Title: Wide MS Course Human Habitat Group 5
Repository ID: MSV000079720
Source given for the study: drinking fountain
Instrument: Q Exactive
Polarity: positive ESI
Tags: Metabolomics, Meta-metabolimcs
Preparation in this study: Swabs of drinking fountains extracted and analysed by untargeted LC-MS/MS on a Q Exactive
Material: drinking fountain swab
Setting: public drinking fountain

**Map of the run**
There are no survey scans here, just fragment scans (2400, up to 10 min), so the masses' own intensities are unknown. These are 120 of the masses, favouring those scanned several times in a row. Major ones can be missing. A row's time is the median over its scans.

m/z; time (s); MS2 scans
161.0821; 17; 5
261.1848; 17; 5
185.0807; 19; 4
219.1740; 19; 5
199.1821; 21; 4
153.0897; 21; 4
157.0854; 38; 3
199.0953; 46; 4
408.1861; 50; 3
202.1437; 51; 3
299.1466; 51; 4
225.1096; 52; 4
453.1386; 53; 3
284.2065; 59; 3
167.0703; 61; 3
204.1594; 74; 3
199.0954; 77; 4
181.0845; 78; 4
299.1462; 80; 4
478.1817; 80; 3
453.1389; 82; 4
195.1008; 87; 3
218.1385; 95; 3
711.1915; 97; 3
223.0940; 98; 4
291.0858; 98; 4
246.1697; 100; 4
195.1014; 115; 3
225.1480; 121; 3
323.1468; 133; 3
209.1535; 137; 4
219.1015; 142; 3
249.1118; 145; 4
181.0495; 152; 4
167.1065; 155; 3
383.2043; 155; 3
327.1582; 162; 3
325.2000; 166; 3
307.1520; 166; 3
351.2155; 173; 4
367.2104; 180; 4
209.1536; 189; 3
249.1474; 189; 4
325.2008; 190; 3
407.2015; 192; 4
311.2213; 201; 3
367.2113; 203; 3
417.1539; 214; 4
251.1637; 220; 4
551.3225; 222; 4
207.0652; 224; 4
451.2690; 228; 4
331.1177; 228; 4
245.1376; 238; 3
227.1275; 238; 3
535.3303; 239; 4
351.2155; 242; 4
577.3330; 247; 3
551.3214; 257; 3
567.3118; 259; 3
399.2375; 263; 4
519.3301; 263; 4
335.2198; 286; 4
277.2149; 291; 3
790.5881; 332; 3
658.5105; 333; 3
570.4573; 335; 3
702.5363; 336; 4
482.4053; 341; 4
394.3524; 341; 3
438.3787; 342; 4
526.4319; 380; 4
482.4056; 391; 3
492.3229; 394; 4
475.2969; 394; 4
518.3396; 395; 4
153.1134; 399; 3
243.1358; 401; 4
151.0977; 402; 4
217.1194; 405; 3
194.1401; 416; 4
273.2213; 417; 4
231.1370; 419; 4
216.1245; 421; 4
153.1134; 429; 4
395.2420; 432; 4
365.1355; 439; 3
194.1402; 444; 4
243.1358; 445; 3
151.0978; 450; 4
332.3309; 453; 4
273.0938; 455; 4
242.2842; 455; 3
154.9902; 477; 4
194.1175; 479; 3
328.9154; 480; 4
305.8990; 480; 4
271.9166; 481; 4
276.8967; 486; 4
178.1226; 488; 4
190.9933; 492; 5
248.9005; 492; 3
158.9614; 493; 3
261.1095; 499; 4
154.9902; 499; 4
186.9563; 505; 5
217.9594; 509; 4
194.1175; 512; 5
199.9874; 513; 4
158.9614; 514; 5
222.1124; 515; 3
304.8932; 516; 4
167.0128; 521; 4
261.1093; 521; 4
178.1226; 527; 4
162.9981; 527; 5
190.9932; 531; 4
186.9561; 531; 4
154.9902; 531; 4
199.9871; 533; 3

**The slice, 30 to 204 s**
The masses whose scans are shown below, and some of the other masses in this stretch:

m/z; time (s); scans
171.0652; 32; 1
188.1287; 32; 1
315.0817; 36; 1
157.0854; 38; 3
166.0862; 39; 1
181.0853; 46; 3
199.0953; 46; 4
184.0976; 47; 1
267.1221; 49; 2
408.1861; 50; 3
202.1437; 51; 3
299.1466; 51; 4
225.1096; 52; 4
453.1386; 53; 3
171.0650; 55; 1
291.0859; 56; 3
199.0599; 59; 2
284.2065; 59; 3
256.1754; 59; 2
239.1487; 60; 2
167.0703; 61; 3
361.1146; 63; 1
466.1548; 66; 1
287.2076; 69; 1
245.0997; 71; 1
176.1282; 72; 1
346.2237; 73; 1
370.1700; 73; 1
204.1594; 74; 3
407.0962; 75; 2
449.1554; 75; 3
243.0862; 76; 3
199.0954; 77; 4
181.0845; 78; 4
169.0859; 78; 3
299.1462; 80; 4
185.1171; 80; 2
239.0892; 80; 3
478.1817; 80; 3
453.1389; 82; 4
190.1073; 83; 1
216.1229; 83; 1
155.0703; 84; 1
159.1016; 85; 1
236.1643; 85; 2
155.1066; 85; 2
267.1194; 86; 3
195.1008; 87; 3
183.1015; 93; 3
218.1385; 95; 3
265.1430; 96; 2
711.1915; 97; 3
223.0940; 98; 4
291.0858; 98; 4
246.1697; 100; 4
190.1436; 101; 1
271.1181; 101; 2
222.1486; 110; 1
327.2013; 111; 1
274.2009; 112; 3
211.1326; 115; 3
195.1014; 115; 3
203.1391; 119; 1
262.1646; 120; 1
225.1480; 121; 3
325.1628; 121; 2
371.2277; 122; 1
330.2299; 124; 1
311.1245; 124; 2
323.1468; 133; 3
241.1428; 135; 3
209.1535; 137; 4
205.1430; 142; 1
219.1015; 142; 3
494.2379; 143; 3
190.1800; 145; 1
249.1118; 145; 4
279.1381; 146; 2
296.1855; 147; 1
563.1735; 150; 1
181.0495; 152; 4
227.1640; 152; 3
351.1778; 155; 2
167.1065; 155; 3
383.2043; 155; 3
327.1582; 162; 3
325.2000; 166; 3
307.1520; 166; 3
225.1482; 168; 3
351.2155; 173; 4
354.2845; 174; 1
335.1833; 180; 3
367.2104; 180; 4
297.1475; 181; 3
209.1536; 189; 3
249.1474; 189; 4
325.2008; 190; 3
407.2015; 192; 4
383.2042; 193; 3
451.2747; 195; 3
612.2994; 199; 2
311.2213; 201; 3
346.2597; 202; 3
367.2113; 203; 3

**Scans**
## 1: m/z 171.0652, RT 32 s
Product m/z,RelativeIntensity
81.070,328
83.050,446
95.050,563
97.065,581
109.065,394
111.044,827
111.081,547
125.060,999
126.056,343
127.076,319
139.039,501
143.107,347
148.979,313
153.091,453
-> Composition C8H11O4+; not identified further. Estimated probability 1.00.
Assigned peaks:
81.070 = C6H9+
83.050 = C5H7O+
95.050 = C6H7O+
97.065 = C6H9O+
109.065 = C7H9O+
111.044 = C6H7O2+
125.060 = C7H9O2+
127.076 = C7H11O2+
139.039 = C7H7O3+

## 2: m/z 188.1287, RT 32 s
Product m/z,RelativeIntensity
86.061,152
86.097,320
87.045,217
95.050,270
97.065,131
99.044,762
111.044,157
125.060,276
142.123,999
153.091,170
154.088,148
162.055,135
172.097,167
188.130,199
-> Ion C9H18NO3+, likely [M+H]+ of C9H17NO3; structure open. Estimated probability 0.80.
Assigned peaks:
86.061 = C4H8NO+
86.097 = C5H12N+
87.045 = C4H7O2+
95.050 = C6H7O+
97.065 = C6H9O+
99.044 = C5H7O2+
111.044 = C6H7O2+
125.060 = C7H9O2+
142.123 = C8H16NO+
153.091 = C9H13O2+
172.097 = C8H14NO3+
188.130 = C9H18NO3+ precursor

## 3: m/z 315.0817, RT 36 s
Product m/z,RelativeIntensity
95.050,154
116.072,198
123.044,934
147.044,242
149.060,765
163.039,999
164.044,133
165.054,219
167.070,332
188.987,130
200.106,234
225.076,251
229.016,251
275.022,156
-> Formula candidates: C12H15N2O8+ 0.51. The first would be C12H14N2O8 as [M+H]+. If C12H15N2O8+: fragment formulas: 225.076 C11H13O5+, 167.070 C9H11O3+, 165.054 C9H9O3+, 163.039 C9H7O3+, 149.060 C9H9O2+, 147.044 C9H7O2+, 123.044 C7H7O2+, 95.050 C6H7O+.

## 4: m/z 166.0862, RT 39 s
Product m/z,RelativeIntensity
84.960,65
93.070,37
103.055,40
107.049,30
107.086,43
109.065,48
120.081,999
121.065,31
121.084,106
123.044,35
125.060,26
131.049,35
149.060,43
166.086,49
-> Formula C9H11NO2, ion [M+H]+. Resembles Phenylalanine (NC(Cc1ccccc1)C(=O)O) but not peak for peak; possibly an isomer. Class: Carboxylic acids and derivatives.
Assigned peaks:
93.070 = C7H9+
103.055 = C8H7+
107.049 = C7H7O+
120.081 = C8H10N+
131.049 = C9H7O+
149.060 = C9H9O2+
166.086 = C9H12NO2+ precursor

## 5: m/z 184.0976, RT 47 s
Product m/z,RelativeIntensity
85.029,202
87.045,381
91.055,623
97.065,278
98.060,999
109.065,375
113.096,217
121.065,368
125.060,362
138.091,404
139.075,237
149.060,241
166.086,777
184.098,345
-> Composition C9H14NO3+; not identified further. Estimated probability 1.00.
Assigned peaks:
85.029 = C4H5O2+
87.045 = C4H7O2+
91.055 = C7H7+
97.065 = C6H9O+
98.060 = C5H8NO+
109.065 = C7H9O+
113.096 = C7H13O+
121.065 = C8H9O+
125.060 = C7H9O2+
138.091 = C8H12NO+
139.075 = C8H11O2+
149.060 = C9H9O2+
166.086 = C9H12NO2+
184.098 = C9H14NO3+ precursor

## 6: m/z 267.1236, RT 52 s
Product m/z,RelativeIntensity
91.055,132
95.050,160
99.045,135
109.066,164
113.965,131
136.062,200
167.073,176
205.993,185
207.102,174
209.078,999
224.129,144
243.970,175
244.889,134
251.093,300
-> Losses from the precursor: C2H4O2 to 207.102.

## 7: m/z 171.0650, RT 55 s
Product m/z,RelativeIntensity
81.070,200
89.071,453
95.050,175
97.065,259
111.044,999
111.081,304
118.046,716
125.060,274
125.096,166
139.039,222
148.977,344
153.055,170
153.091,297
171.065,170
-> Ion C8H11O4+, likely [M+H]+ of C8H10O4; structure open. Estimated probability 0.96.
Assigned peaks:
81.070 = C6H9+
95.050 = C6H7O+
97.065 = C6H9O+
111.044 = C6H7O2+
125.060 = C7H9O2+
139.039 = C7H7O3+
153.055 = C8H9O3+
171.065 = C8H11O4+ precursor

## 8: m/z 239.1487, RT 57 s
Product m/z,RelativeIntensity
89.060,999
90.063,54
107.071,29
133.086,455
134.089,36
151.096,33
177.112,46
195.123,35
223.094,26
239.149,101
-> Composition C10H23O6+; not identified further. Estimated probability 1.00. Class: Organooxygen compounds. Possibly formed in the source.
Assigned peaks:
89.060 = C4H9O2+
133.086 = C6H13O3+
177.112 = C8H17O4+
239.149 = C10H23O6+ precursor

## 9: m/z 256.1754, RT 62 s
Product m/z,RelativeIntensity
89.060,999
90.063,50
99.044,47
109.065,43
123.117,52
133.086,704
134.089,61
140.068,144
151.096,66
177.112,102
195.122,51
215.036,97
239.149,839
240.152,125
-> [M+NH4]+ of C10H22O6, probably pentaethylene glycol, OCCOCCOCCOCCOCCO. Estimated probability 0.81. Class: Organooxygen compounds.
Chance of each structure for C10H22O6 [M+NH4]+:
pentaethylene glycol, OCCOCCOCCOCCOCCO, p=0.81
something else, p=0.19
Assigned peaks:
89.060 = C4H9O2+
99.044 = C5H7O2+
109.065 = C7H9O+
123.117 = C9H15+
133.086 = C6H13O3+
151.096 = C6H15O4+
177.112 = C8H17O4+
195.122 = C8H19O5+
239.149 = C10H23O6+

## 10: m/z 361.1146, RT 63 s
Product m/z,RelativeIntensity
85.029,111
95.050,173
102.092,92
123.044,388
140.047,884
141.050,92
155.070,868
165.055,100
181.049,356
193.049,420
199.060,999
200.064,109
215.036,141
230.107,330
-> Best ion formula, uncertain: C15H21O10+. Estimated probability 0.74.
Assigned peaks:
85.029 = C4H5O2+
95.050 = C6H7O+
123.044 = C7H7O2+
140.047 = C7H8O3+•
155.070 = C8H11O3+
165.055 = C9H9O3+
181.049 = C9H9O4+
193.049 = C10H9O4+
199.060 = C9H11O5+

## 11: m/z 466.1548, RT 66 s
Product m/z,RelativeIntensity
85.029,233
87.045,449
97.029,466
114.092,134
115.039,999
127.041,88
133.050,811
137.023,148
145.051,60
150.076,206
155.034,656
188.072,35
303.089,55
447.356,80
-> Composition C18H28NO13+; not identified further. Estimated probability 1.00.
Assigned peaks:
85.029 = C4H5O2+
87.045 = C4H7O2+
97.029 = C5H5O2+
115.039 = C5H7O3+
133.050 = C5H9O4+
137.023 = C7H5O3+
150.076 = C5H12NO4+
155.034 = C7H7O4+

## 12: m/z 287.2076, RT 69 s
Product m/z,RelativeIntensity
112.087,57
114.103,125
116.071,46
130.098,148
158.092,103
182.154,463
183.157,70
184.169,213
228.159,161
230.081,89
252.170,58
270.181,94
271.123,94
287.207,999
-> Best ion formula, uncertain: C13H27N4O3+. Estimated probability 0.57.
Assigned peaks:
112.087 = C5H10N3+
114.103 = C5H12N3+
116.071 = C5H10NO2+
130.098 = C5H12N3O+
158.092 = C6H12N3O2+
182.154 = C11H20NO+
184.169 = C11H22NO+
228.159 = C12H22NO3+
252.170 = C13H22N3O2+
270.181 = C13H24N3O3+
287.207 = C13H27N4O3+ precursor

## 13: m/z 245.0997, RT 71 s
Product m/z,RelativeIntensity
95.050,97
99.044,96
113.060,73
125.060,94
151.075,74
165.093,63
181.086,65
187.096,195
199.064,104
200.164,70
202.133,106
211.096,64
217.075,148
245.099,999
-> Best ion formula, uncertain: C9H18NaO6+. Another ion of the same compound would help confirm this.

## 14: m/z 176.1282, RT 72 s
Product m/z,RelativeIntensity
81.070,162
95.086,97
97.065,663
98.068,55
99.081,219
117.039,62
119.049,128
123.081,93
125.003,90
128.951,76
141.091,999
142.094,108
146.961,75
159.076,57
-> Ion C8H18NO3+, likely [M+NH4]+ of C8H14O3; structure open. Estimated probability 0.94.
Chance of each structure for C8H14O3 [M+NH4]+:
5-ethyl-5-[(1R)-1-hydroxyethyl]oxolan-2-one, CCC1(C(C)O)CCC(=O)O1, p=0.05
4-ethyl-5-oxohexanoic acid, CCC(CCC(=O)O)C(C)=O, p=0.05
6-(1-hydroxyethyl)-5-methyloxan-2-one, CC(O)C1OC(=O)CCC1C, p=0.04
something else, p=0.86
Assigned peaks:
81.070 = C6H9+
95.086 = C7H11+
97.065 = C6H9O+
99.081 = C6H11O+
141.091 = C8H13O2+

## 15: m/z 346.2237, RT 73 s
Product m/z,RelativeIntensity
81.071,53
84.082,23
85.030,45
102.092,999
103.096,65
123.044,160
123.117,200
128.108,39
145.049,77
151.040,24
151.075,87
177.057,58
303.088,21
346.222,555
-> Ion C17H32NO6+, likely [M+H]+ of C17H31NO6; structure open. Estimated probability 0.95.
Chance of each structure for C17H31NO6 [M+H]+:
CC1(C)CC(OC(=O)CCC(=O)OCCO)CC(C)(C)N1CCO (in silico), p=0.16
CC1(C)CC(OCCOC(=O)CCC(=O)O)CC(C)(C)N1CCO (in silico), p=0.05
something else, p=0.79
Assigned peaks:
102.092 = C5H12NO+
123.044 = C7H7O2+
123.117 = C9H15+
145.049 = C6H9O4+
151.075 = C9H11O2+
346.222 = C17H32NO6+ precursor

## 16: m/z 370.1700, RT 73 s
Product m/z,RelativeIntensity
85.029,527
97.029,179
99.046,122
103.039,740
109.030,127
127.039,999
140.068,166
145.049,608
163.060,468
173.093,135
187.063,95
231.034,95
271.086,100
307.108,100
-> Ion C14H28NO10+, likely [M+NH4]+ of C14H24O10; structure open. Estimated probability 0.97. Class: Saccharolipids.
Chance of each structure for C14H24O10 [M+NH4]+:
CCOC1OC(COC(=O)CC(C)(O)CC(=O)O)C(O)C(O)C1O, p=0.23
CCOC1OC(CO)C(OC(=O)CC(C)(O)CC(=O)O)C(O)C1O, p=0.07
something else, p=0.70
Assigned peaks:
85.029 = C4H5O2+
97.029 = C5H5O2+
103.039 = C4H7O3+
127.039 = C6H7O3+
145.049 = C6H9O4+
163.060 = C6H11O5+

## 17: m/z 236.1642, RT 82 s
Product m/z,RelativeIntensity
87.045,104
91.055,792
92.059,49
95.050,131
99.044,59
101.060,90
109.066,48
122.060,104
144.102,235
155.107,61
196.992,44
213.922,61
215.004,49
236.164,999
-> Composition C14H22NO2+; not identified further. Estimated probability 0.99.
Assigned peaks:
87.045 = C4H7O2+
91.055 = C7H7+
95.050 = C6H7O+
99.044 = C5H7O2+
101.060 = C5H9O2+
122.060 = C7H8NO+
144.102 = C7H14NO2+
155.107 = C9H15O2+
236.164 = C14H22NO2+ precursor

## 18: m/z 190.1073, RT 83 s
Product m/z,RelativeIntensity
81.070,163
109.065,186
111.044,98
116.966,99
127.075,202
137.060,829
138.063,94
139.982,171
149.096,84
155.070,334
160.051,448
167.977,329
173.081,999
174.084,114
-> Ion C8H16NO4+, likely [M+NH4]+ of C8H12O4; structure open. Estimated probability 0.96.
Assigned peaks:
81.070 = C6H9+
109.065 = C7H9O+
111.044 = C6H7O2+
127.075 = C7H11O2+
137.060 = C8H9O2+
155.070 = C8H11O3+
173.081 = C8H13O4+

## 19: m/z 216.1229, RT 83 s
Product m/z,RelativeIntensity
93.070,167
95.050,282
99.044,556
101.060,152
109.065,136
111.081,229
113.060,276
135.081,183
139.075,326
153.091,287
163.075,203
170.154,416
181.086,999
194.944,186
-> Composition C10H18NO4+; not identified further. Possibly formed in the source. Estimated probability 1.00.
Assigned peaks:
93.070 = C7H9+
95.050 = C6H7O+
99.044 = C5H7O2+
101.060 = C5H9O2+
109.065 = C7H9O+
111.081 = C7H11O+
113.060 = C6H9O2+
139.075 = C8H11O2+
153.091 = C9H13O2+
163.075 = C10H11O2+
181.086 = C10H13O3+

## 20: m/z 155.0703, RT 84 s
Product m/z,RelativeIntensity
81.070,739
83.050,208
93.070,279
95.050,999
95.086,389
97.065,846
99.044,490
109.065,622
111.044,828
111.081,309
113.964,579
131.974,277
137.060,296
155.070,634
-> Composition C8H11O3+; not identified further. Estimated probability 1.00.
Assigned peaks:
81.070 = C6H9+
83.050 = C5H7O+
93.070 = C7H9+
95.050 = C6H7O+
97.065 = C6H9O+
99.044 = C5H7O2+
109.065 = C7H9O+
111.044 = C6H7O2+
111.081 = C7H11O+
137.060 = C8H9O2+
155.070 = C8H11O3+ precursor

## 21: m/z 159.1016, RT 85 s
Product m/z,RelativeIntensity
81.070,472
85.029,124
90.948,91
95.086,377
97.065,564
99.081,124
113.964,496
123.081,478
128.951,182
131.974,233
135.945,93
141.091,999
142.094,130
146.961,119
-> Ion C8H15O3+, likely [M+H]+ of C8H14O3; structure open. Estimated probability 0.97.
Assigned peaks:
81.070 = C6H9+
85.029 = C4H5O2+
95.086 = C7H11+
97.065 = C6H9O+
99.081 = C6H11O+
141.091 = C8H13O2+

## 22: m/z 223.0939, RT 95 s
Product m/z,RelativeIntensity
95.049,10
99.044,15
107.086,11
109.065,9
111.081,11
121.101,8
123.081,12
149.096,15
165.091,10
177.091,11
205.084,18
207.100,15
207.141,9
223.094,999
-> Ion C10H16NaO4+, likely [M+Na]+ of C10H16O4; structure open. Estimated probability 0.92.
Assigned peaks:
95.049 = C6H7O+
99.044 = C5H7O2+
107.086 = C8H11+
109.065 = C7H9O+
111.081 = C7H11O+
165.091 = C10H13O2+
205.084 = C10H14NaO3+
223.094 = C10H16NaO4+ precursor

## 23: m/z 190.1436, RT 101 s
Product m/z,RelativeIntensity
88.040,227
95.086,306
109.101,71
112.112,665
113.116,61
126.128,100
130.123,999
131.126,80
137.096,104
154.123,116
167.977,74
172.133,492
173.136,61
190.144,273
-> Ion C9H20NO3+, likely [M+H]+ of C9H19NO3; structure open. Estimated probability 1.00. Class: Carboxylic acids and derivatives.
Chance of each structure for C9H19NO3 [M+H]+:
CCCCCC(O)C(N)CC(=O)O (in silico), p=0.13
something else, p=0.87
Assigned peaks:
88.040 = C3H6NO2+
95.086 = C7H11+
109.101 = C8H13+
112.112 = C7H14N+
126.128 = C8H16N+
130.123 = C7H16NO+
137.096 = C9H13O+
154.123 = C9H16NO+
172.133 = C9H18NO2+
190.144 = C9H20NO3+ precursor

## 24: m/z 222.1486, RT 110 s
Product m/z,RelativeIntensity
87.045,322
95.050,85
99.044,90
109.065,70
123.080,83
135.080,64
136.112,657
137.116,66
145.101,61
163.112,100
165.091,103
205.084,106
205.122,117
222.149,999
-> Composition C13H20NO2+; not identified further. Estimated probability 1.00.
Assigned peaks:
87.045 = C4H7O2+
95.050 = C6H7O+
99.044 = C5H7O2+
109.065 = C7H9O+
136.112 = C9H14N+
145.101 = C11H13+
163.112 = C11H15O+
165.091 = C10H13O2+
205.122 = C13H17O2+
222.149 = C13H20NO2+ precursor

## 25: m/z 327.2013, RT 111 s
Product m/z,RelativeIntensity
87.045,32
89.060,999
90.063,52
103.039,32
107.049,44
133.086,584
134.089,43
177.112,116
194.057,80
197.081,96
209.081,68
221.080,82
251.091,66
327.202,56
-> C14H30O8, seen as [M+H]+; assigned to heptaethylene glycol, OCCOCCOCCOCCOCCOCCOCCO. Estimated probability 0.92. Class: Organooxygen compounds.
Chance of each structure for C14H30O8 [M+H]+:
heptaethylene glycol, OCCOCCOCCOCCOCCOCCOCCO, p=0.92
something else, p=0.08
Assigned peaks:
89.060 = C4H9O2+
107.049 = C7H7O+
133.086 = C6H13O3+
177.112 = C8H17O4+
327.202 = C14H31O8+ precursor

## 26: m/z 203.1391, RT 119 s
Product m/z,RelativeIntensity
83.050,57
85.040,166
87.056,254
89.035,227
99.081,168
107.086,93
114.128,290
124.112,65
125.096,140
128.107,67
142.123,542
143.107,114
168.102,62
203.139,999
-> Composition C9H19N2O3+; not identified further. Estimated probability 0.99.
Assigned peaks:
83.050 = C5H7O+
85.040 = C3H5N2O+
87.056 = C3H7N2O+
89.035 = C2H5N2O2+
99.081 = C6H11O+
107.086 = C8H11+
114.128 = C7H16N+
124.112 = C8H14N+
128.107 = C7H14NO+
142.123 = C8H16NO+
143.107 = C8H15O2+
168.102 = C9H14NO2+
203.139 = C9H19N2O3+ precursor

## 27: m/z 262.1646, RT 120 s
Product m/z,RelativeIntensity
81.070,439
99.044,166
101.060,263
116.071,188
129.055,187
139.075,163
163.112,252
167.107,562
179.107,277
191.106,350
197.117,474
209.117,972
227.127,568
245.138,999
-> Composition C12H24NO5+; not identified further. Estimated probability 1.00.
Assigned peaks:
81.070 = C6H9+
99.044 = C5H7O2+
101.060 = C5H9O2+
129.055 = C6H9O3+
139.075 = C8H11O2+
163.112 = C11H15O+
167.107 = C10H15O2+
179.107 = C11H15O2+
191.106 = C12H15O2+
197.117 = C11H17O3+
209.117 = C12H17O3+
227.127 = C12H19O4+
245.138 = C12H21O5+

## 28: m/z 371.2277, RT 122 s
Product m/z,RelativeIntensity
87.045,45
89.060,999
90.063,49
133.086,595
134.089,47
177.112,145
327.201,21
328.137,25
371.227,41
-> C16H34O9, seen as [M+H]+; assigned to Octaethylene glycol, OCCOCCOCCOCCOCCOCCOCCOCCO. Estimated probability 0.91. Class: Organooxygen compounds.
Chance of each structure for C16H34O9 [M+H]+:
Octaethylene glycol, OCCOCCOCCOCCOCCOCCOCCOCCO, p=0.91
something else, p=0.09
Assigned peaks:
87.045 = C4H7O2+
89.060 = C4H9O2+
133.086 = C6H13O3+
177.112 = C8H17O4+
371.227 = C16H35O9+ precursor

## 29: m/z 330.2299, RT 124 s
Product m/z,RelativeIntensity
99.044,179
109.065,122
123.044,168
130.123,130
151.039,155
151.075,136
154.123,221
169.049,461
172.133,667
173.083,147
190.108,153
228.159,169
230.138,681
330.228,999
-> By mass alone: 154.123 C9H16NO+, 130.123 C7H16NO+, 123.044 C7H7O2+, 109.065 C7H9O+, 99.044 C5H7O2+.

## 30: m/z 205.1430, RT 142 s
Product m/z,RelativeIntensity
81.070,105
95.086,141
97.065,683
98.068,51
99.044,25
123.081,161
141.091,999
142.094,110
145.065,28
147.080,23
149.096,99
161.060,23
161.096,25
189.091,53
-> Ion C10H21O4+, likely [M+H]+ of C10H20O4; structure open. Estimated probability 0.96.
Assigned peaks:
81.070 = C6H9+
95.086 = C7H11+
97.065 = C6H9O+
141.091 = C8H13O2+

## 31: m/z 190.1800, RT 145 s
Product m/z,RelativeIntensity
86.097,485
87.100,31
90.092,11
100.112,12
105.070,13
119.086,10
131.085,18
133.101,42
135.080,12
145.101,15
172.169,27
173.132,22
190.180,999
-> Ion C10H24NO2+, likely [M+H]+ of C10H23NO2; structure open. Estimated probability 0.95.
Assigned peaks:
86.097 = C5H12N+
172.169 = C10H22NO+
190.180 = C10H24NO2+ precursor

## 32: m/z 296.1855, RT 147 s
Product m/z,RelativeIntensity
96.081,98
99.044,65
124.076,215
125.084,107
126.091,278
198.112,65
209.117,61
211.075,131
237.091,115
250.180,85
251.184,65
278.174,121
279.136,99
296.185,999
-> Composition C16H26NO4+; not identified further. Estimated probability 0.98.
Assigned peaks:
96.081 = C6H10N+
99.044 = C5H7O2+
124.076 = C7H10NO+
126.091 = C7H12NO+
198.112 = C10H16NO3+
209.117 = C12H17O3+
250.180 = C15H24NO2+
278.174 = C16H24NO3+
296.185 = C16H26NO4+ precursor

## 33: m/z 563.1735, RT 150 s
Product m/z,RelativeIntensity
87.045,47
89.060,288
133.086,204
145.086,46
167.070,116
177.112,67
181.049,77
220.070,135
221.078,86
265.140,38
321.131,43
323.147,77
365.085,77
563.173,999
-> Ion C25H32NaO13+, likely [M+Na]+ of C25H32O13; structure open. Estimated probability 0.95. Class: Tannins.
Assigned peaks:
87.045 = C4H7O2+
89.060 = C4H9O2+
133.086 = C6H13O3+
145.086 = C7H13O3+
167.070 = C9H11O3+
177.112 = C8H17O4+
181.049 = C9H9O4+
220.070 = C10H13NaO4+•
221.078 = C10H14NaO4+
265.140 = C13H22NaO4+
321.131 = C15H22NaO6+
323.147 = C15H24NaO6+
563.173 = C25H32NaO13+ precursor

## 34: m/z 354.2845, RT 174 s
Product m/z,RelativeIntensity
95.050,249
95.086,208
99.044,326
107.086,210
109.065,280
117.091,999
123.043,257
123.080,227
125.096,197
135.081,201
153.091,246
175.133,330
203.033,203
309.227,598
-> Ion C17H40NO6+, likely [M+NH4]+ of C17H36O6; structure open. Estimated probability 0.85.
Chance of each structure for C17H36O6 [M+NH4]+:
CCOCC(C)OCC(C)OCC(C)OCC(C)OCC(C)O, p=0.17
CCOC(C)COC(C)COC(C)COC(C)COC(C)CO, p=0.05
something else, p=0.78
Assigned peaks:
95.050 = C6H7O+
95.086 = C7H11+
99.044 = C5H7O2+
107.086 = C8H11+
109.065 = C7H9O+
117.091 = C6H13O2+
153.091 = C9H13O2+
175.133 = C9H19O3+
309.227 = C15H33O6+

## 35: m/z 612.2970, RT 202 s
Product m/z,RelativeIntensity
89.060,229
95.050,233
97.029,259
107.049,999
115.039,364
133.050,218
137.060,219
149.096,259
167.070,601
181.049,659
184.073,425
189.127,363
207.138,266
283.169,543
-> By mass alone: 133.050 C5H9O4+, 115.039 C5H7O3+, 107.049 C7H7O+, 97.029 C5H5O2+, 95.050 C6H7O+, 89.060 C4H9O2+. Commonly read as 89.060 (polyethylene glycol unit), though other structures fit.

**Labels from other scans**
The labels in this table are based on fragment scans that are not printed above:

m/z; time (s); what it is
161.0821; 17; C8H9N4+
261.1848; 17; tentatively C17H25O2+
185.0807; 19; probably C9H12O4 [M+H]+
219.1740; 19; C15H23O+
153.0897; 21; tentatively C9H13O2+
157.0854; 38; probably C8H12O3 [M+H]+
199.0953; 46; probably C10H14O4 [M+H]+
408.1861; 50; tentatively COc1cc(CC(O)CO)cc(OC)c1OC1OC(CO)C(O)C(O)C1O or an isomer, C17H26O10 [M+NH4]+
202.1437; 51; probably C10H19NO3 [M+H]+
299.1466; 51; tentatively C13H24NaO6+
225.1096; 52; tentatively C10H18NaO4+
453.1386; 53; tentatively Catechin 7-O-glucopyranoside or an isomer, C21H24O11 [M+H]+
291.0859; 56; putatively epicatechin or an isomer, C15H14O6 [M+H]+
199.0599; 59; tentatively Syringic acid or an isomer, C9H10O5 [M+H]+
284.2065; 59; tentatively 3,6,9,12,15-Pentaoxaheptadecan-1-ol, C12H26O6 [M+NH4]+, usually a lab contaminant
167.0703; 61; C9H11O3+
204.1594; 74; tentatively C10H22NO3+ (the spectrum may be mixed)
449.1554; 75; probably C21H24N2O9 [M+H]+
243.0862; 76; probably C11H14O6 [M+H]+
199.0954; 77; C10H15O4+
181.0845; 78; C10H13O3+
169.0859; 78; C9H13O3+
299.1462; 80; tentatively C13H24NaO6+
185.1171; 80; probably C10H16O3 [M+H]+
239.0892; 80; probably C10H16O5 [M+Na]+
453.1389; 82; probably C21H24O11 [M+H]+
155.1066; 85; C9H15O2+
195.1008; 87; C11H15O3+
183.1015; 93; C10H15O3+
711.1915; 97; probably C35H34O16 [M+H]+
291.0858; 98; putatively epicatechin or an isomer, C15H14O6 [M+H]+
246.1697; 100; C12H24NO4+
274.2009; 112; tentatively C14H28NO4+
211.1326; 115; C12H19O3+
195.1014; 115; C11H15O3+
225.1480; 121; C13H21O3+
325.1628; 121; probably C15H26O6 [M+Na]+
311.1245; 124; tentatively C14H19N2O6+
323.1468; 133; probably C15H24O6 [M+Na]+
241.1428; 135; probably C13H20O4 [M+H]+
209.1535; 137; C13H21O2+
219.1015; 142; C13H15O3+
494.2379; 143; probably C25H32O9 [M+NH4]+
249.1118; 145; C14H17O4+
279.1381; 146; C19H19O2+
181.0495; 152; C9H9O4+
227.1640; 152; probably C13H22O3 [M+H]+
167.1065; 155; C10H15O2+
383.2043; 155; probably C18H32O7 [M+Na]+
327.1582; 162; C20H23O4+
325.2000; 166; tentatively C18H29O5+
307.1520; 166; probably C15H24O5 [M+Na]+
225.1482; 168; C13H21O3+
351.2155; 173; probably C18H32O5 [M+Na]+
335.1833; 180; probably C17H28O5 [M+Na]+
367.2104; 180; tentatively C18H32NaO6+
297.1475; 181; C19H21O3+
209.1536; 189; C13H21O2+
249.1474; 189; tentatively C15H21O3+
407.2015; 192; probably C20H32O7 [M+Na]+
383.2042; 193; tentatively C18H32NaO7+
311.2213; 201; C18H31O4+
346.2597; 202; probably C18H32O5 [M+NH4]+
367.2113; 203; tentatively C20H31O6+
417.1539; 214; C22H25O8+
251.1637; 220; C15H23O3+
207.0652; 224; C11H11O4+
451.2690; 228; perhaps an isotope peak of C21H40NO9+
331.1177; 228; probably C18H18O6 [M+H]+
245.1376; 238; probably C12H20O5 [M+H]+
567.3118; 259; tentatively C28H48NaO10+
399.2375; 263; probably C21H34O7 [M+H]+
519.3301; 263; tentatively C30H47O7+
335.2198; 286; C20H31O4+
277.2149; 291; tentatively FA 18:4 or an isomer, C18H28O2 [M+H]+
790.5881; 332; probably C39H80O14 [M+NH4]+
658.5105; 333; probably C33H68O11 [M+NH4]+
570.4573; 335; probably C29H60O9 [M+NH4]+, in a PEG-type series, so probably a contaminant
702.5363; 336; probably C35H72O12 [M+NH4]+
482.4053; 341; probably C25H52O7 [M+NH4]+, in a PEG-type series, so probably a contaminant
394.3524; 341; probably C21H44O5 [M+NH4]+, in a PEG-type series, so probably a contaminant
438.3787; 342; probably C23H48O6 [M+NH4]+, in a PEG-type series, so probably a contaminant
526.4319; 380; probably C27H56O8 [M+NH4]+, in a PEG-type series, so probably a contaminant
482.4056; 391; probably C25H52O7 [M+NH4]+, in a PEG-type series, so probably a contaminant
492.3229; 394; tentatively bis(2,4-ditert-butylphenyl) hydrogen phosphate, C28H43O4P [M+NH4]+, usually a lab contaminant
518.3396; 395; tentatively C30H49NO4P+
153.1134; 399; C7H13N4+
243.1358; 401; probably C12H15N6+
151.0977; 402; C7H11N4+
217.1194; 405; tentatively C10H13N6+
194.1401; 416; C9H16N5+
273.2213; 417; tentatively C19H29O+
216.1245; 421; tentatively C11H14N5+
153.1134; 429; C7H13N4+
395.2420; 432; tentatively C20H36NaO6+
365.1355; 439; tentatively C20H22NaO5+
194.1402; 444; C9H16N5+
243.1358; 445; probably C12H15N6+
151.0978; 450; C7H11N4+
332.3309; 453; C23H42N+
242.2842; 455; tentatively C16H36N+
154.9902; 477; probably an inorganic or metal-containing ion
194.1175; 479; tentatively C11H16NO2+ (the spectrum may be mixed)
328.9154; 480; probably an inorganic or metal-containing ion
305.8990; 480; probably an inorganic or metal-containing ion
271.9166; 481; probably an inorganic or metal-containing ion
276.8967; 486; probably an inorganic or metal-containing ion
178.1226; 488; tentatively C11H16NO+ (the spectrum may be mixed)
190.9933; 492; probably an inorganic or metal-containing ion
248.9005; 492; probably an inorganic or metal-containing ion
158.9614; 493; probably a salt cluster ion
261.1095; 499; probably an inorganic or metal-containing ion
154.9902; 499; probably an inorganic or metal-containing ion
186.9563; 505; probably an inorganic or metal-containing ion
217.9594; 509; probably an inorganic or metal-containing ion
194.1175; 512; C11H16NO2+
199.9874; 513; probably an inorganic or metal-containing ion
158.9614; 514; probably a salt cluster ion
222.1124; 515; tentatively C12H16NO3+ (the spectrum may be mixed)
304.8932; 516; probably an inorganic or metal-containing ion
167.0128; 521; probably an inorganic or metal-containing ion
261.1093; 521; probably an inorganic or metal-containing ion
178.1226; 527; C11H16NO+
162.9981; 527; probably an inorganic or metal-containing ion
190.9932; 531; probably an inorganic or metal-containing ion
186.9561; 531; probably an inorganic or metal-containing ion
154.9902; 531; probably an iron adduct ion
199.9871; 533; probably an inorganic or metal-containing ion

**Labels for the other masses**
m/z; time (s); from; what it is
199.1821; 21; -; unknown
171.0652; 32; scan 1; C8H11O4+
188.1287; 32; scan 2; probably C9H17NO3 [M+H]+
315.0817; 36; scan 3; unknown
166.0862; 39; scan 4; tentatively Phenylalanine or an isomer, C9H11NO2 [M+H]+
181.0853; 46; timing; probably [M+H-H2O]+ of the molecule that gives 199.0953 (C10H14O4)
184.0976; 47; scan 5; C9H14NO3+
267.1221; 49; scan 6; unknown
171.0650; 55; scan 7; probably C8H10O4 [M+H]+
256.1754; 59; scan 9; likely pentaethylene glycol, C10H22O6 [M+NH4]+, usually a lab contaminant
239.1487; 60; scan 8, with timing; probably [M+H]+ of the molecule that gives 256.1754 (likely pentaethylene glycol), usually a lab contaminant
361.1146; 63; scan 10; tentatively C15H21O10+
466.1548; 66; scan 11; C18H28NO13+
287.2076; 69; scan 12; tentatively C13H27N4O3+
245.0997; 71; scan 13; tentatively C9H18NaO6+
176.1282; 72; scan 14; probably C8H14O3 [M+NH4]+
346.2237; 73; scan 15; probably C17H31NO6 [M+H]+
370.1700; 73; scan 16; probably C14H24O10 [M+NH4]+
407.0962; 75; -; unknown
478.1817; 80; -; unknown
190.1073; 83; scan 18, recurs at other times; probably C8H12O4 [M+NH4]+ (perhaps background, or a peak's tail)
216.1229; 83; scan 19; C10H18NO4+
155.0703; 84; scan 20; C8H11O3+
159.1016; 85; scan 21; probably C8H14O3 [M+H]+
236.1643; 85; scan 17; C14H22NO2+
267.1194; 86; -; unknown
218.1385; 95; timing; probably [M+NH4]+ of the molecule that gives 223.0940 (C10H16O4)
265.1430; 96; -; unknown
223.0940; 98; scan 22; probably C10H16O4 [M+Na]+
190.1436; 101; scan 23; probably C9H19NO3 [M+H]+
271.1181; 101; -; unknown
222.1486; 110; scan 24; C13H20NO2+
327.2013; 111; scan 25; heptaethylene glycol, C14H30O8 [M+H]+, usually a lab contaminant
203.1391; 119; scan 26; C9H19N2O3+
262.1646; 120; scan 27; C12H24NO5+
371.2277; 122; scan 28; Octaethylene glycol, C16H34O9 [M+H]+, usually a lab contaminant
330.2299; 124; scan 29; unknown
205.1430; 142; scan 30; probably C10H20O4 [M+H]+
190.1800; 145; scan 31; probably C10H23NO2 [M+H]+
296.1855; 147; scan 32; C16H26NO4+
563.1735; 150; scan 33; probably C25H32O13 [M+Na]+
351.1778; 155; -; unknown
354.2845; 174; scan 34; probably C17H36O6 [M+NH4]+
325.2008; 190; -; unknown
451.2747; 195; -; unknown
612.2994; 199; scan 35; unknown
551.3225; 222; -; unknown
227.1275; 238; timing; probably [M+H-H2O]+ of the molecule that gives 245.1376 (C12H20O5)
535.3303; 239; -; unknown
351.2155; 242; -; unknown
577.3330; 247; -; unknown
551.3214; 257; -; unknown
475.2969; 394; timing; probably [M+H]+ of the molecule that gives 492.3229 (C28H43O4P), usually a lab contaminant
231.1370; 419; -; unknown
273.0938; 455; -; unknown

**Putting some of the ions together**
- At 46 s, 2 masses probably come from one molecule, C10H14O4: 199.0953 [M+H]+ and 181.0853 [M+H-H2O]+.
- At 59 s, 2 masses probably come from one molecule, likely pentaethylene glycol (C10H22O6), usually a lab contaminant: 256.1754 [M+NH4]+ and 239.1487 [M+H]+.
- At 98 s, 2 masses probably come from one molecule, C10H16O4: 223.0940 [M+Na]+ and 218.1385 [M+NH4]+.
- At 238 s, 2 masses probably come from one molecule, C12H20O5: 245.1376 [M+H]+ and 227.1275 [M+H-H2O]+.
- At 394 s, 2 masses probably come from one molecule, tentatively bis(2,4-ditert-butylphenyl) hydrogen phosphate (C28H43O4P), usually a lab contaminant: 492.3229 [M+NH4]+ and 475.2969 [M+H]+.